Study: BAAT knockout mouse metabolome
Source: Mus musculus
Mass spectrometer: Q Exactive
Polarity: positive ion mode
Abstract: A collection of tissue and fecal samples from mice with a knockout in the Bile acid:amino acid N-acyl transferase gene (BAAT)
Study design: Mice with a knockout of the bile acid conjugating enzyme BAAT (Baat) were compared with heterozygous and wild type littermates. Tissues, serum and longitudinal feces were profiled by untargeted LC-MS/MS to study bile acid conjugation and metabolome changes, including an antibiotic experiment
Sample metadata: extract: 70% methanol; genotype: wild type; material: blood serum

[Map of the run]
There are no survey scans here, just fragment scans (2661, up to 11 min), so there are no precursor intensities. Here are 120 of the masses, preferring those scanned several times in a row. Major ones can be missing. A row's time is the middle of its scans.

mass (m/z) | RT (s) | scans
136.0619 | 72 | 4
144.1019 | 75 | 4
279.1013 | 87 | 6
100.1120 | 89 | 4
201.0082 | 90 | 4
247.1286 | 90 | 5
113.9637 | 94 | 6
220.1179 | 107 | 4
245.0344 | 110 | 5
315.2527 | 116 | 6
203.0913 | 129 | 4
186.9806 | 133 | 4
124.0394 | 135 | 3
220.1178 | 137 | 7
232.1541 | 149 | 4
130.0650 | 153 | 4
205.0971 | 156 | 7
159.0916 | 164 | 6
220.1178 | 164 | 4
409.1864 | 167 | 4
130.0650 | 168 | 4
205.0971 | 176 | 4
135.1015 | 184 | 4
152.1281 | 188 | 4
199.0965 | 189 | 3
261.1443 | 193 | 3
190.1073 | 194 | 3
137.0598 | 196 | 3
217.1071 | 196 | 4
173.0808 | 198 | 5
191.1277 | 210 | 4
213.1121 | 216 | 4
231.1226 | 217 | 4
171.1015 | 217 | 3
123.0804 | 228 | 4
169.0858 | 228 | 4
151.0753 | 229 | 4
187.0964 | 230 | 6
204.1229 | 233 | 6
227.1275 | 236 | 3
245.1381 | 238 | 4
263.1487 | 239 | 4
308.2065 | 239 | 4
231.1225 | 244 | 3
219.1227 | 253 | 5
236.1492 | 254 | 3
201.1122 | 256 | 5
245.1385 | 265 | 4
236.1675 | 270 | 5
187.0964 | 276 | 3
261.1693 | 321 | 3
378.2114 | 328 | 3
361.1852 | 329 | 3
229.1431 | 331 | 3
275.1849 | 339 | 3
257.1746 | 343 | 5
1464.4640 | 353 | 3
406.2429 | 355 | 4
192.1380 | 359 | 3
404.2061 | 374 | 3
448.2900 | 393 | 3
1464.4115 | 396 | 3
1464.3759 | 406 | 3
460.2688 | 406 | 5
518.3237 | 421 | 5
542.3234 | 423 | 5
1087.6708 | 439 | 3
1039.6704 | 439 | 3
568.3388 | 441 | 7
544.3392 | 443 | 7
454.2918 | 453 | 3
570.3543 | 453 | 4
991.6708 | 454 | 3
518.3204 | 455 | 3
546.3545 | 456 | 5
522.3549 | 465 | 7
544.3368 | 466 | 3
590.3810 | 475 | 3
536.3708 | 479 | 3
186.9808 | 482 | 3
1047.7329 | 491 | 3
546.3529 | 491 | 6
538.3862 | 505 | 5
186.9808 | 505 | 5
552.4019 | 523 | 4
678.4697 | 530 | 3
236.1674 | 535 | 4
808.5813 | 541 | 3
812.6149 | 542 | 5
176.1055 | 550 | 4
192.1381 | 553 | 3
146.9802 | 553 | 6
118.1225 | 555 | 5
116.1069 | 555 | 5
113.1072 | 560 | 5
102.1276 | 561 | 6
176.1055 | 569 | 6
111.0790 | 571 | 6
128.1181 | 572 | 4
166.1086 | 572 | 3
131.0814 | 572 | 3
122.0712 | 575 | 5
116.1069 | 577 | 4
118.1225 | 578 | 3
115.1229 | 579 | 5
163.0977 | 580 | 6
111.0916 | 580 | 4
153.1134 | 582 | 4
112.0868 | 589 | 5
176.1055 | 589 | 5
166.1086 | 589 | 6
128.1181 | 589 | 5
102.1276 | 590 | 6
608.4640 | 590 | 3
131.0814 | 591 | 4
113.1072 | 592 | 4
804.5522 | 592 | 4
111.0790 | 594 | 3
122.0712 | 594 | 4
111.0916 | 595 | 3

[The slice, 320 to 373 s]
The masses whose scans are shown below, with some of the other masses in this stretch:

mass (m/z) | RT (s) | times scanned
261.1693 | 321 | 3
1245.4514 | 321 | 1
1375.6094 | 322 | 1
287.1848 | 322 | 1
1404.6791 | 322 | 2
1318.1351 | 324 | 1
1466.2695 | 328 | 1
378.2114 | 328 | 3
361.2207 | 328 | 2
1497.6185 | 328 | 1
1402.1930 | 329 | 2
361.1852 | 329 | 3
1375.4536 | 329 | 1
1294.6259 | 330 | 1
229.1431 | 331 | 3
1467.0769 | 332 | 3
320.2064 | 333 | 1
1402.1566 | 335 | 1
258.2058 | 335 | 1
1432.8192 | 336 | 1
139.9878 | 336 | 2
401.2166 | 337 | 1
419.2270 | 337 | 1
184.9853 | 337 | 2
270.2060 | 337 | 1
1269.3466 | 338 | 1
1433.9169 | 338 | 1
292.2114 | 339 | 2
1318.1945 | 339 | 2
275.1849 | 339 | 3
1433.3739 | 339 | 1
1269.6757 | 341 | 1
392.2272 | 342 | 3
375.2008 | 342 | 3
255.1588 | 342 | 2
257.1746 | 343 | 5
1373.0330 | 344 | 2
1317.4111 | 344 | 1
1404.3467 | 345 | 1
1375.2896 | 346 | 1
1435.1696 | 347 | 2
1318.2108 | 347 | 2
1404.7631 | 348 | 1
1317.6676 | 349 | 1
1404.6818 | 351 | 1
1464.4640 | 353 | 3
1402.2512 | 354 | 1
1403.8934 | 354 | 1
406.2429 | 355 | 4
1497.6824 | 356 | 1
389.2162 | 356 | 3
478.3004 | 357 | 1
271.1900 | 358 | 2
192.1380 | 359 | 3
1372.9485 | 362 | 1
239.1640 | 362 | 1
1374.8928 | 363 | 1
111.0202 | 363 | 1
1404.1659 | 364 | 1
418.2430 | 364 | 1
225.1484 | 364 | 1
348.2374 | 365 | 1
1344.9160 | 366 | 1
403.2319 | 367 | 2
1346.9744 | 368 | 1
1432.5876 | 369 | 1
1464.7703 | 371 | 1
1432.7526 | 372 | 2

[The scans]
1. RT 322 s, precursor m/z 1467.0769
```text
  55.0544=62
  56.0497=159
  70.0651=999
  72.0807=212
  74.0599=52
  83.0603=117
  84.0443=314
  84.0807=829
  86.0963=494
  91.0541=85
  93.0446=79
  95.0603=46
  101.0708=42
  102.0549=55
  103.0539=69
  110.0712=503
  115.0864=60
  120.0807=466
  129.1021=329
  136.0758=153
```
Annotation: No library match. Formula: undetermined. Low-mass fragments fit 136.0758 C8H10NO+, 129.1021 C6H13N2O+, 120.0807 C8H10N+, 115.0864 C5H11N2O+, 110.0712 C5H8N3+, 103.0539 C8H7+, 102.0549 C4H8NO2+, 93.0446 C5H5N2+, 91.0541 C7H7+, 86.0963 C5H12N+, 84.0807 C5H10N+, 84.0443 C4H6NO+, 83.0603 C4H7N2+, 74.0599 C3H8NO+, 72.0807 C4H10N+, 70.0651 C4H8N+, 56.0497 C3H6N+, 55.0544 C4H7+.

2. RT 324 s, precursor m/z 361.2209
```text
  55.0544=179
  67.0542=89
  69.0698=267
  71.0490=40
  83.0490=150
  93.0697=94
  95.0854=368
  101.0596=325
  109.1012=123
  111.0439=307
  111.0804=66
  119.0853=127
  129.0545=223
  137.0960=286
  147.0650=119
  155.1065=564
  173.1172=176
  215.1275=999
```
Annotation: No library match. Tentative formulas, best first: C18H33O7+, score 0.53. If right, neutral C18H32O7, [M+H]+. If C18H33O7+: fragments: 215.1275 C11H19O4+, 173.1172 C9H17O3+, 155.1065 C9H15O2+, 147.0650 C6H11O4+, 137.0960 C9H13O+, 129.0545 C6H9O3+, 119.0853 C9H11+, 111.0804 C7H11O+, 111.0439 C6H7O2+, 109.1012 C8H13+, 101.0596 C5H9O2+, 95.0854 C7H11+, 93.0697 C7H9+, 83.0490 C5H7O+, 71.0490 C4H7O+, 69.0698 C5H9+, 67.0542 C5H7+, 55.0544 C4H7+.

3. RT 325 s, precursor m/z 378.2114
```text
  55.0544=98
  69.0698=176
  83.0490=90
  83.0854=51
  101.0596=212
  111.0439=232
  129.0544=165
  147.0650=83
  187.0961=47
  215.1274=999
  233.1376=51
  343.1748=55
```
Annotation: Likely formula C17H28O8 ([M+NH4]+, ion C17H32NO8+). Confidence 1.00. Class: Carboxylic acids and derivatives.
Assigned peaks:
- 55.0544 C4H7+
- 69.0698 C5H9+
- 83.0490 C5H7O+
- 83.0854 C6H11+
- 101.0596 C5H9O2+
- 111.0439 C6H7O2+
- 129.0544 C6H9O3+
- 147.0650 C6H11O4+
- 187.0961 C9H15O4+
- 215.1274 C11H19O4+
- 233.1376 C11H21O5+
- 343.1748 C17H27O7+ loss of H2O + NH3

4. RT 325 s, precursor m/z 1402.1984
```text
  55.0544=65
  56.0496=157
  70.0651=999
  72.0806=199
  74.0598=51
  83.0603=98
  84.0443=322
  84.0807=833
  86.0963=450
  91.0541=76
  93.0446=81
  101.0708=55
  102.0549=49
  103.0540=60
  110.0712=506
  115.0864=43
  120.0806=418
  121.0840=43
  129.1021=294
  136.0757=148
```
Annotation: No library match. Formula: undetermined. Low-mass fragments fit 136.0757 C8H10NO+, 129.1021 C6H13N2O+, 120.0806 C8H10N+, 110.0712 C5H8N3+, 103.0540 C8H7+, 101.0708 C4H9N2O+, 93.0446 C5H5N2+, 91.0541 C7H7+, 86.0963 C5H12N+, 84.0807 C5H10N+, 84.0443 C4H6NO+, 83.0603 C4H7N2+, 74.0598 C3H8NO+, 72.0806 C4H10N+, 70.0651 C4H8N+, 56.0496 C3H6N+, 55.0544 C4H7+.

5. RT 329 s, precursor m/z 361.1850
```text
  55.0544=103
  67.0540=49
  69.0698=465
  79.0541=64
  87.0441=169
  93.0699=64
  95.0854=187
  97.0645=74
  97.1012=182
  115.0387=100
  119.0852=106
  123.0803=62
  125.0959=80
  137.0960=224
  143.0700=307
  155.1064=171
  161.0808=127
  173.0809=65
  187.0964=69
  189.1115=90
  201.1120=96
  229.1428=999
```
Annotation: Likely formula C17H28O8 ([M+H]+, ion C17H29O8+). Confidence 0.74.
Assigned peaks:
- 55.0544 C4H7+
- 67.0540 C5H7+
- 69.0698 C5H9+
- 79.0541 C6H7+
- 87.0441 C4H7O2+
- 93.0699 C7H9+
- 95.0854 C7H11+
- 97.0645 C6H9O+
- 97.1012 C7H13+
- 115.0387 C5H7O3+
- 119.0852 C9H11+
- 123.0803 C8H11O+
- 125.0959 C8H13O+
- 137.0960 C9H13O+
- 143.0700 C7H11O3+
- 155.1064 C9H15O2+
- 161.0808 C7H13O4+
- 173.0809 C8H13O4+
- 187.0964 C9H15O4+
- 189.1115 C9H17O4+
- 201.1120 C10H17O4+
- 229.1428 C12H21O4+

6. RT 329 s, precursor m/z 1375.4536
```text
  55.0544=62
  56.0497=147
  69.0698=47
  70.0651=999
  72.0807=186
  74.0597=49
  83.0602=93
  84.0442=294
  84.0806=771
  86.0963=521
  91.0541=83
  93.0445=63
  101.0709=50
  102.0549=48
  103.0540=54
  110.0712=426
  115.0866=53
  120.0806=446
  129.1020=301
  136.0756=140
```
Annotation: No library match. Formula: undetermined. Low-mass fragments fit 136.0756 C8H10NO+, 129.1020 C6H13N2O+, 120.0806 C8H10N+, 115.0866 C5H11N2O+, 110.0712 C5H8N3+, 103.0540 C8H7+, 93.0445 C5H5N2+, 91.0541 C7H7+, 86.0963 C5H12N+, 84.0806 C5H10N+, 84.0442 C4H6NO+, 83.0602 C4H7N2+, 72.0807 C4H10N+, 70.0651 C4H8N+, 56.0497 C3H6N+, 55.0544 C4H7+.

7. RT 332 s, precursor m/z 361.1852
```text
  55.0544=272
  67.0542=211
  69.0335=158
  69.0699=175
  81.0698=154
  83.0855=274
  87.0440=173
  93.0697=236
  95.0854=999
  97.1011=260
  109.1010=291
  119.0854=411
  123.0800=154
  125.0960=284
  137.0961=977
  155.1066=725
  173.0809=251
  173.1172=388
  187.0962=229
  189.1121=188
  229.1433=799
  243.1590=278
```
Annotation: Tentative composition C17H29O8+. Confidence 0.69.
Assigned peaks:
- 55.0544 C4H7+
- 67.0542 C5H7+
- 69.0335 C4H5O+
- 69.0699 C5H9+
- 81.0698 C6H9+
- 83.0855 C6H11+
- 87.0440 C4H7O2+
- 93.0697 C7H9+
- 95.0854 C7H11+
- 97.1011 C7H13+
- 109.1010 C8H13+
- 119.0854 C9H11+
- 123.0800 C8H11O+
- 125.0960 C8H13O+
- 137.0961 C9H13O+
- 155.1066 C9H15O2+
- 173.0809 C8H13O4+
- 173.1172 C9H17O3+
- 187.0962 C9H15O4+
- 189.1121 C9H17O4+
- 229.1433 C12H21O4+
- 243.1590 C13H23O4+

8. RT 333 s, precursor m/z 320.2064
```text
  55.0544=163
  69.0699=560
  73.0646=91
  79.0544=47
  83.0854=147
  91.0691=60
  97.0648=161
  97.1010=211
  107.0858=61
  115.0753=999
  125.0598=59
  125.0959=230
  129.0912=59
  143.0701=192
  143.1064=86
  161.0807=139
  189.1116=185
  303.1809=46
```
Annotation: Composition C15H30NO6+; not identified further. Confidence 1.00.
Assigned peaks:
- 55.0544 C4H7+
- 69.0699 C5H9+
- 73.0646 C4H9O+
- 79.0544 C6H7+
- 83.0854 C6H11+
- 97.0648 C6H9O+
- 97.1010 C7H13+
- 107.0858 C8H11+
- 115.0753 C6H11O2+
- 125.0598 C7H9O2+
- 125.0959 C8H13O+
- 129.0912 C7H13O2+
- 143.0701 C7H11O3+
- 143.1064 C8H15O2+
- 161.0807 C7H13O4+
- 189.1116 C9H17O4+
- 303.1809 C15H27O6+ loss of NH3

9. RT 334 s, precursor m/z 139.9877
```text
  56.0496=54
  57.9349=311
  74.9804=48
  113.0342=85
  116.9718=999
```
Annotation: Likely inorganic or metal-containing ion. Confidence 0.65.

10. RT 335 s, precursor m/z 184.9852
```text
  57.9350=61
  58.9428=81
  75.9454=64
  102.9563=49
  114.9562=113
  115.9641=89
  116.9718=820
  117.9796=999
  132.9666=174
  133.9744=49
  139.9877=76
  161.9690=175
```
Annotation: Likely inorganic or metal-containing ion. Confidence 0.80.

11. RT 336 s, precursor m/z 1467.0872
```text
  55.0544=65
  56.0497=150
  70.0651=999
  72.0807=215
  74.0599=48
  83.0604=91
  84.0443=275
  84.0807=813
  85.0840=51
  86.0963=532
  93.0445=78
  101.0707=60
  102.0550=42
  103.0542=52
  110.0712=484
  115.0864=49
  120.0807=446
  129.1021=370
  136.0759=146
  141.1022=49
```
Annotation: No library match. Formula: undetermined. Low-mass fragments fit 136.0759 C8H10NO+, 129.1021 C6H13N2O+, 120.0807 C8H10N+, 110.0712 C5H8N3+, 103.0542 C8H7+, 101.0707 C4H9N2O+, 93.0445 C5H5N2+, 86.0963 C5H12N+, 84.0807 C5H10N+, 84.0443 C4H6NO+, 83.0604 C4H7N2+, 72.0807 C4H10N+, 70.0651 C4H8N+, 56.0497 C3H6N+, 55.0544 C4H7+.

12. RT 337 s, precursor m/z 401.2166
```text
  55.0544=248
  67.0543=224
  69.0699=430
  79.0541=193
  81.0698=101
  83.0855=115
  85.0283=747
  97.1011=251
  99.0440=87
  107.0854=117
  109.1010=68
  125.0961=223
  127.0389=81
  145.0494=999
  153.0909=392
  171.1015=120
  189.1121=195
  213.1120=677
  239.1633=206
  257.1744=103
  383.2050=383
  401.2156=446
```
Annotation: Tentative composition C20H33O8+. Confidence 0.69.
Assigned peaks:
- 55.0544 C4H7+
- 67.0543 C5H7+
- 69.0699 C5H9+
- 79.0541 C6H7+
- 81.0698 C6H9+
- 83.0855 C6H11+
- 85.0283 C4H5O2+
- 97.1011 C7H13+
- 99.0440 C5H7O2+
- 107.0854 C8H11+
- 109.1010 C8H13+
- 125.0961 C8H13O+
- 127.0389 C6H7O3+
- 145.0494 C6H9O4+
- 153.0909 C9H13O2+
- 171.1015 C9H15O3+
- 189.1121 C9H17O4+
- 213.1120 C11H17O4+
- 239.1633 C14H23O3+
- 257.1744 C14H25O4+
- 383.2050 C20H31O7+ loss of H2O
- 401.2156 precursor

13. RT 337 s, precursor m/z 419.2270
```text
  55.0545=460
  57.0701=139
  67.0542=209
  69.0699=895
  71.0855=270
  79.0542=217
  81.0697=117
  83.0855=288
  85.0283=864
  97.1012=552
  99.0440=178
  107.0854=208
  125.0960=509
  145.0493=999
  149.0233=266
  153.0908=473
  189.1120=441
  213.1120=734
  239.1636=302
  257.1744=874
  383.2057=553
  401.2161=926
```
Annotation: Composition C20H35O9+; not identified further. This ion alone may not settle the call. Confidence 0.94.
Assigned peaks:
- 55.0545 C4H7+
- 57.0701 C4H9+
- 67.0542 C5H7+
- 69.0699 C5H9+
- 71.0855 C5H11+
- 79.0542 C6H7+
- 81.0697 C6H9+
- 83.0855 C6H11+
- 85.0283 C4H5O2+
- 97.1012 C7H13+
- 99.0440 C5H7O2+
- 107.0854 C8H11+
- 125.0960 C8H13O+
- 145.0493 C6H9O4+
- 149.0233 C8H5O3+
- 153.0908 C9H13O2+
- 189.1120 C9H17O4+
- 213.1120 C11H17O4+
- 239.1636 C14H23O3+
- 257.1744 C14H25O4+
- 383.2057 C20H31O7+ loss of 2 H2O
- 401.2161 C20H33O8+ loss of H2O

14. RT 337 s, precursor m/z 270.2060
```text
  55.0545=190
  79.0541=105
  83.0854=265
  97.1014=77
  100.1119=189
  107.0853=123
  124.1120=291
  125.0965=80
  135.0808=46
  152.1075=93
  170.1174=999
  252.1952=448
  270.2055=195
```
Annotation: Likely formula C15H27NO3 ([M+H]+, ion C15H28NO3+). Confidence 0.96.
Assigned peaks:
- 55.0545 C4H7+
- 79.0541 C6H7+
- 83.0854 C6H11+
- 97.1014 C7H13+
- 100.1119 C6H14N+
- 107.0853 C8H11+
- 124.1120 C8H14N+
- 125.0965 C8H13O+
- 135.0808 C9H11O+
- 152.1075 C9H14NO+
- 170.1174 C9H16NO2+
- 252.1952 C15H26NO2+ loss of H2O
- 270.2055 precursor

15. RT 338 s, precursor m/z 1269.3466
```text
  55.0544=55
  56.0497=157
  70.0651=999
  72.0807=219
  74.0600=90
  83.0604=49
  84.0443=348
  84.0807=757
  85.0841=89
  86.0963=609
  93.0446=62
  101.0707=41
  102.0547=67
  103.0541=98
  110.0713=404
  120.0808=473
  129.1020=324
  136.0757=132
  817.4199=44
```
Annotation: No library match. Formula: undetermined. Low-mass fragments fit 136.0757 C8H10NO+, 129.1020 C6H13N2O+, 120.0808 C8H10N+, 110.0713 C5H8N3+, 103.0541 C8H7+, 102.0547 C4H8NO2+, 93.0446 C5H5N2+, 86.0963 C5H12N+, 84.0807 C5H10N+, 84.0443 C4H6NO+, 74.0600 C3H8NO+, 72.0807 C4H10N+, 70.0651 C4H8N+, 56.0497 C3H6N+, 55.0544 C4H7+.

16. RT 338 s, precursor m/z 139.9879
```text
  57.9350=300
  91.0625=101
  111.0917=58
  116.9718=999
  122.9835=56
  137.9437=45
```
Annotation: Likely inorganic or metal-containing ion. This scan alone may not settle the call. Confidence 0.78.

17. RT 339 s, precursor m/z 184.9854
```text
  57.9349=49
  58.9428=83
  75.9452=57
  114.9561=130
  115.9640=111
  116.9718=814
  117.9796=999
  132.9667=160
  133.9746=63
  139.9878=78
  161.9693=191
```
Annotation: Likely inorganic or metal-containing ion. Confidence 0.80.

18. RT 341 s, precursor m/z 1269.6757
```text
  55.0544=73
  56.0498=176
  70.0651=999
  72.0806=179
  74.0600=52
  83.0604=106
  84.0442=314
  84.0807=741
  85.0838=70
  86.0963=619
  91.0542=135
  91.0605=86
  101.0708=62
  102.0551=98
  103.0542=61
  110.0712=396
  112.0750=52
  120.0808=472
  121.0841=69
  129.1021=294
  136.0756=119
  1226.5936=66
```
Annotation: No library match. Formula: undetermined. Low-mass fragments fit 136.0756 C8H10NO+, 129.1021 C6H13N2O+, 120.0808 C8H10N+, 110.0712 C5H8N3+, 103.0542 C8H7+, 102.0551 C4H8NO2+, 101.0708 C4H9N2O+, 91.0542 C7H7+, 86.0963 C5H12N+, 84.0807 C5H10N+, 84.0442 C4H6NO+, 83.0604 C4H7N2+, 74.0600 C3H8NO+, 72.0806 C4H10N+, 70.0651 C4H8N+, 56.0498 C3H6N+, 55.0544 C4H7+.

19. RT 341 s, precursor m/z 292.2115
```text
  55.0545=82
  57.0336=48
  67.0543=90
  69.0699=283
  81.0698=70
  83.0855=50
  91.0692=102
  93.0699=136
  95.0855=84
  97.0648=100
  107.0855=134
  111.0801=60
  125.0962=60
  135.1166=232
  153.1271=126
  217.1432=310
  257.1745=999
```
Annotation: Tentatively 11-(3-hydroxypropoxy)-11-oxoundecanoic acid, O=C(O)CCCCCCCCCC(=O)OCCCO (C14H26O5, [M+NH4]+). Confidence 0.57.
Assigned peaks:
- 55.0545 C4H7+
- 57.0336 C3H5O+
- 67.0543 C5H7+
- 69.0699 C5H9+
- 81.0698 C6H9+
- 83.0855 C6H11+
- 93.0699 C7H9+
- 95.0855 C7H11+
- 97.0648 C6H9O+
- 107.0855 C8H11+
- 111.0801 C7H11O+
- 125.0962 C8H13O+
- 135.1166 C10H15+
- 153.1271 C10H17O+
- 217.1432 C11H21O4+ loss of C3H9NO
- 257.1745 C14H25O4+ loss of H2O + NH3
Chance of each structure for C14H26O5 [M+NH4]+:
- 11-(3-hydroxypropoxy)-11-oxoundecanoic acid, O=C(O)CCCCCCCCCC(=O)OCCCO (57%)
- not listed (43%)

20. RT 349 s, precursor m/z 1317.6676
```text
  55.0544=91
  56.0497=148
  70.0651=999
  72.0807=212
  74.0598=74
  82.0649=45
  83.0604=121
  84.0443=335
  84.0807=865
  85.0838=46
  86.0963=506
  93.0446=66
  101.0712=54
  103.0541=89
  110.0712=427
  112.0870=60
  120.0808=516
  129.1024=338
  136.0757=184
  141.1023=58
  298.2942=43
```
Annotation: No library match. Formula: undetermined. Low-mass fragments fit 141.1023 C7H13N2O+, 136.0757 C8H10NO+, 129.1024 C6H13N2O+, 120.0808 C8H10N+, 112.0870 C5H10N3+, 110.0712 C5H8N3+, 103.0541 C8H7+, 101.0712 C4H9N2O+, 93.0446 C5H5N2+, 86.0963 C5H12N+, 84.0807 C5H10N+, 84.0443 C4H6NO+, 83.0604 C4H7N2+, 74.0598 C3H8NO+, 72.0807 C4H10N+, 70.0651 C4H8N+, 56.0497 C3H6N+, 55.0544 C4H7+.

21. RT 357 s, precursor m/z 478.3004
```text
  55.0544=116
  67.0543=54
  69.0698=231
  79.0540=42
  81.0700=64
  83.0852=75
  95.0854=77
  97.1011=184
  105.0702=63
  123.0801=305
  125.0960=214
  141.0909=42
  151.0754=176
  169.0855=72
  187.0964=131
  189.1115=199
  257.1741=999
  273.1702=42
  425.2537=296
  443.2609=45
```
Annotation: Likely formula C23H40O9 ([M+NH4]+, ion C23H44NO9+). Confidence 0.99.
Assigned peaks:
- 55.0544 C4H7+
- 67.0543 C5H7+
- 69.0698 C5H9+
- 79.0540 C6H7+
- 81.0700 C6H9+
- 83.0852 C6H11+
- 95.0854 C7H11+
- 97.1011 C7H13+
- 105.0702 C8H9+
- 123.0801 C8H11O+
- 125.0960 C8H13O+
- 141.0909 C8H13O2+
- 151.0754 C9H11O2+
- 169.0855 C9H13O3+
- 187.0964 C9H15O4+
- 189.1115 C9H17O4+
- 257.1741 C14H25O4+
- 273.1702 C14H25O5+
- 425.2537 C23H37O7+ loss of 2 H2O + NH3

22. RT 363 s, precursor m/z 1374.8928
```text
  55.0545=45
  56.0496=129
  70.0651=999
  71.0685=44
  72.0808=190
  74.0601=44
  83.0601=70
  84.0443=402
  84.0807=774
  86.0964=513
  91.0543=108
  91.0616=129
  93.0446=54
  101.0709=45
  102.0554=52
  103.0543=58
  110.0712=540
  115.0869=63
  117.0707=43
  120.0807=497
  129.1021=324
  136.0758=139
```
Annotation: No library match. Formula: undetermined. Low-mass fragments fit 136.0758 C8H10NO+, 129.1021 C6H13N2O+, 120.0807 C8H10N+, 115.0869 C5H11N2O+, 110.0712 C5H8N3+, 103.0543 C8H7+, 102.0554 C4H8NO2+, 93.0446 C5H5N2+, 91.0543 C7H7+, 86.0964 C5H12N+, 84.0807 C5H10N+, 84.0443 C4H6NO+, 83.0601 C4H7N2+, 72.0808 C4H10N+, 70.0651 C4H8N+, 56.0496 C3H6N+.

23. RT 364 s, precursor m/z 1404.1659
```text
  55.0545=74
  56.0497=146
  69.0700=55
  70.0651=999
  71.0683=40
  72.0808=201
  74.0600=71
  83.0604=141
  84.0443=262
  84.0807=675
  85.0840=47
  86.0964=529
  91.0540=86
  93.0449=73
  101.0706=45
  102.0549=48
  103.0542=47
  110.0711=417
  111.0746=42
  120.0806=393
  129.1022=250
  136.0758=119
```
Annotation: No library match. Formula: undetermined. Low-mass fragments fit 136.0758 C8H10NO+, 129.1022 C6H13N2O+, 120.0806 C8H10N+, 110.0711 C5H8N3+, 93.0449 C5H5N2+, 91.0540 C7H7+, 86.0964 C5H12N+, 84.0807 C5H10N+, 84.0443 C4H6NO+, 83.0604 C4H7N2+, 74.0600 C3H8NO+, 72.0808 C4H10N+, 70.0651 C4H8N+, 69.0700 C5H9+, 56.0497 C3H6N+, 55.0545 C4H7+.

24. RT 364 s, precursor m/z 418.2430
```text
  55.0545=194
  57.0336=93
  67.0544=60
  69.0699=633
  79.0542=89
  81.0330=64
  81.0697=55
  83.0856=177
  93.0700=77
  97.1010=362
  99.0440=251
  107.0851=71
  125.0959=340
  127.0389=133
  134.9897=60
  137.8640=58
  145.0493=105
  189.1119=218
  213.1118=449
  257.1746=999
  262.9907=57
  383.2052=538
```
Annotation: Likely formula C20H32O8 ([M+NH4]+, ion C20H36NO8+). Confidence 0.98.
Assigned peaks:
- 55.0545 C4H7+
- 57.0336 C3H5O+
- 67.0544 C5H7+
- 69.0699 C5H9+
- 79.0542 C6H7+
- 81.0330 C5H5O+
- 81.0697 C6H9+
- 83.0856 C6H11+
- 93.0700 C7H9+
- 97.1010 C7H13+
- 99.0440 C5H7O2+
- 107.0851 C8H11+
- 125.0959 C8H13O+
- 127.0389 C6H7O3+
- 145.0493 C6H9O4+
- 189.1119 C9H17O4+
- 213.1118 C11H17O4+
- 257.1746 C14H25O4+
- 383.2052 C20H31O7+ loss of H2O + NH3

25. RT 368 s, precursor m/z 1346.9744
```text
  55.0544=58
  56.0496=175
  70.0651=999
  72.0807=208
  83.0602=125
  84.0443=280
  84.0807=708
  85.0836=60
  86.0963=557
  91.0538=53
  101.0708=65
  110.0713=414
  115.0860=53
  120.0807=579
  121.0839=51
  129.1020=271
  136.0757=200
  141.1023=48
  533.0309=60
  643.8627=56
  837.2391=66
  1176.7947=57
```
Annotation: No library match. Formula: undetermined. Low-mass fragments fit 136.0757 C8H10NO+, 129.1020 C6H13N2O+, 120.0807 C8H10N+, 115.0860 C5H11N2O+, 110.0713 C5H8N3+, 101.0708 C4H9N2O+, 91.0538 C7H7+, 86.0963 C5H12N+, 84.0807 C5H10N+, 84.0443 C4H6NO+, 83.0602 C4H7N2+, 72.0807 C4H10N+, 70.0651 C4H8N+, 56.0496 C3H6N+, 55.0544 C4H7+.

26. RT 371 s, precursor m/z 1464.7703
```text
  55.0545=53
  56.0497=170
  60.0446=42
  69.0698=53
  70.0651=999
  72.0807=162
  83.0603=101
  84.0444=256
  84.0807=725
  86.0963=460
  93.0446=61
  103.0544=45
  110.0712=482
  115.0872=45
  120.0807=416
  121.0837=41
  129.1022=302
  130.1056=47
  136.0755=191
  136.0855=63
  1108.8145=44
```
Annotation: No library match. Formula: undetermined. Low-mass fragments fit 136.0755 C8H10NO+, 129.1022 C6H13N2O+, 120.0807 C8H10N+, 110.0712 C5H8N3+, 93.0446 C5H5N2+, 86.0963 C5H12N+, 84.0807 C5H10N+, 84.0444 C4H6NO+, 83.0603 C4H7N2+, 72.0807 C4H10N+, 70.0651 C4H8N+, 69.0698 C5H9+, 56.0497 C3H6N+, 55.0545 C4H7+.

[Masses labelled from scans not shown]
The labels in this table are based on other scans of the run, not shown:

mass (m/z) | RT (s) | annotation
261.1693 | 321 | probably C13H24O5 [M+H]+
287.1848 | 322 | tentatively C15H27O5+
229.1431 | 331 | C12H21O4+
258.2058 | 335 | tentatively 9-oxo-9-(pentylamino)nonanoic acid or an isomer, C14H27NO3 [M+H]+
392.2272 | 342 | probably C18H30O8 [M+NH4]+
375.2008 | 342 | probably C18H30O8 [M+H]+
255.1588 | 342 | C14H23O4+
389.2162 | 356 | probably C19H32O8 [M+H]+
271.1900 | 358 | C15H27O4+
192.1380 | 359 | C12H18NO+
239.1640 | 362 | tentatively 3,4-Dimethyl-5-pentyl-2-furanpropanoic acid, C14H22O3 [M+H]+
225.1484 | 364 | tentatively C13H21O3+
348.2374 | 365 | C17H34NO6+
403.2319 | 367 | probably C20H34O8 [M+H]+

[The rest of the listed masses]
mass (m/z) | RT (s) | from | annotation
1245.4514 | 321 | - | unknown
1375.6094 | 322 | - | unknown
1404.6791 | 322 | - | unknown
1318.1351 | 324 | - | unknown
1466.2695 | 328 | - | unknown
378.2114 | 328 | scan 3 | probably C17H28O8 [M+NH4]+
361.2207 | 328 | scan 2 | unknown
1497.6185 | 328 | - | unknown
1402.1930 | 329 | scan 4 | unknown
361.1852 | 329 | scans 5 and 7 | probably C17H28O8 [M+H]+
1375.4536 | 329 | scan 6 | unknown
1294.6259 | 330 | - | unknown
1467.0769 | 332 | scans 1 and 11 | unknown
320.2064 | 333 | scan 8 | C15H30NO6+
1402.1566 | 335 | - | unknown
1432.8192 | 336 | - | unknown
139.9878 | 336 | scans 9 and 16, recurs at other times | probably an inorganic or metal-containing ion (perhaps background, or a peak's tail)
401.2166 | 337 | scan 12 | tentatively C20H33O8+
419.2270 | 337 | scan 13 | probably C20H35O9+
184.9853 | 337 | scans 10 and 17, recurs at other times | probably an inorganic or metal-containing ion (perhaps background, or a peak's tail)
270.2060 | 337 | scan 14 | probably C15H27NO3 [M+H]+
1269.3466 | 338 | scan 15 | unknown
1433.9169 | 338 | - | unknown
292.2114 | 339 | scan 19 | tentatively 11-(3-hydroxypropoxy)-11-oxoundecanoic acid, C14H26O5 [M+NH4]+
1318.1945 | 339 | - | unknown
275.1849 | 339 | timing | probably [M+H]+ of the molecule that gives 292.2114 (tentatively 11-(3-hydroxypropoxy)-11-oxoundecanoic acid)
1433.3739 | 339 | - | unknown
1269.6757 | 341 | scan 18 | unknown
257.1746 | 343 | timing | probably [M+H-H2O]+ of the molecule that gives 292.2114 (tentatively 11-(3-hydroxypropoxy)-11-oxoundecanoic acid)
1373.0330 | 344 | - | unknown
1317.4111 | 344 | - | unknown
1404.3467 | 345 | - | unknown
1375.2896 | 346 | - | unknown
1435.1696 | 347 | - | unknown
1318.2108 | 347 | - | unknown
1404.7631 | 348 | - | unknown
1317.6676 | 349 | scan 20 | unknown
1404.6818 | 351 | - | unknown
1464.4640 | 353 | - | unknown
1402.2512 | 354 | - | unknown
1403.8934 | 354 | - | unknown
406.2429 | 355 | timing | probably [M+NH4]+ of the molecule that gives 389.2162 (C19H32O8)
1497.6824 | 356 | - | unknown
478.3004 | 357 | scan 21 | probably C23H40O9 [M+NH4]+
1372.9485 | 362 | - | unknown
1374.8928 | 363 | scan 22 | unknown
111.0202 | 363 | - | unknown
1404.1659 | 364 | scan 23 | unknown
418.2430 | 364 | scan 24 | probably C20H32O8 [M+NH4]+
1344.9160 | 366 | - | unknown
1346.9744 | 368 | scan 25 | unknown
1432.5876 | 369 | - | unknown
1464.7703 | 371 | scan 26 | unknown
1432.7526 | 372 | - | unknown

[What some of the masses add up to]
- At 339 s, 3 masses probably come from one molecule, tentatively 11-(3-hydroxypropoxy)-11-oxoundecanoic acid (C14H26O5): 292.2114 [M+NH4]+, 275.1849 [M+H]+ and 257.1746 [M+H-H2O]+.
- At 356 s, 2 masses probably come from one molecule, C19H32O8: 389.2162 [M+H]+ and 406.2429 [M+NH4]+.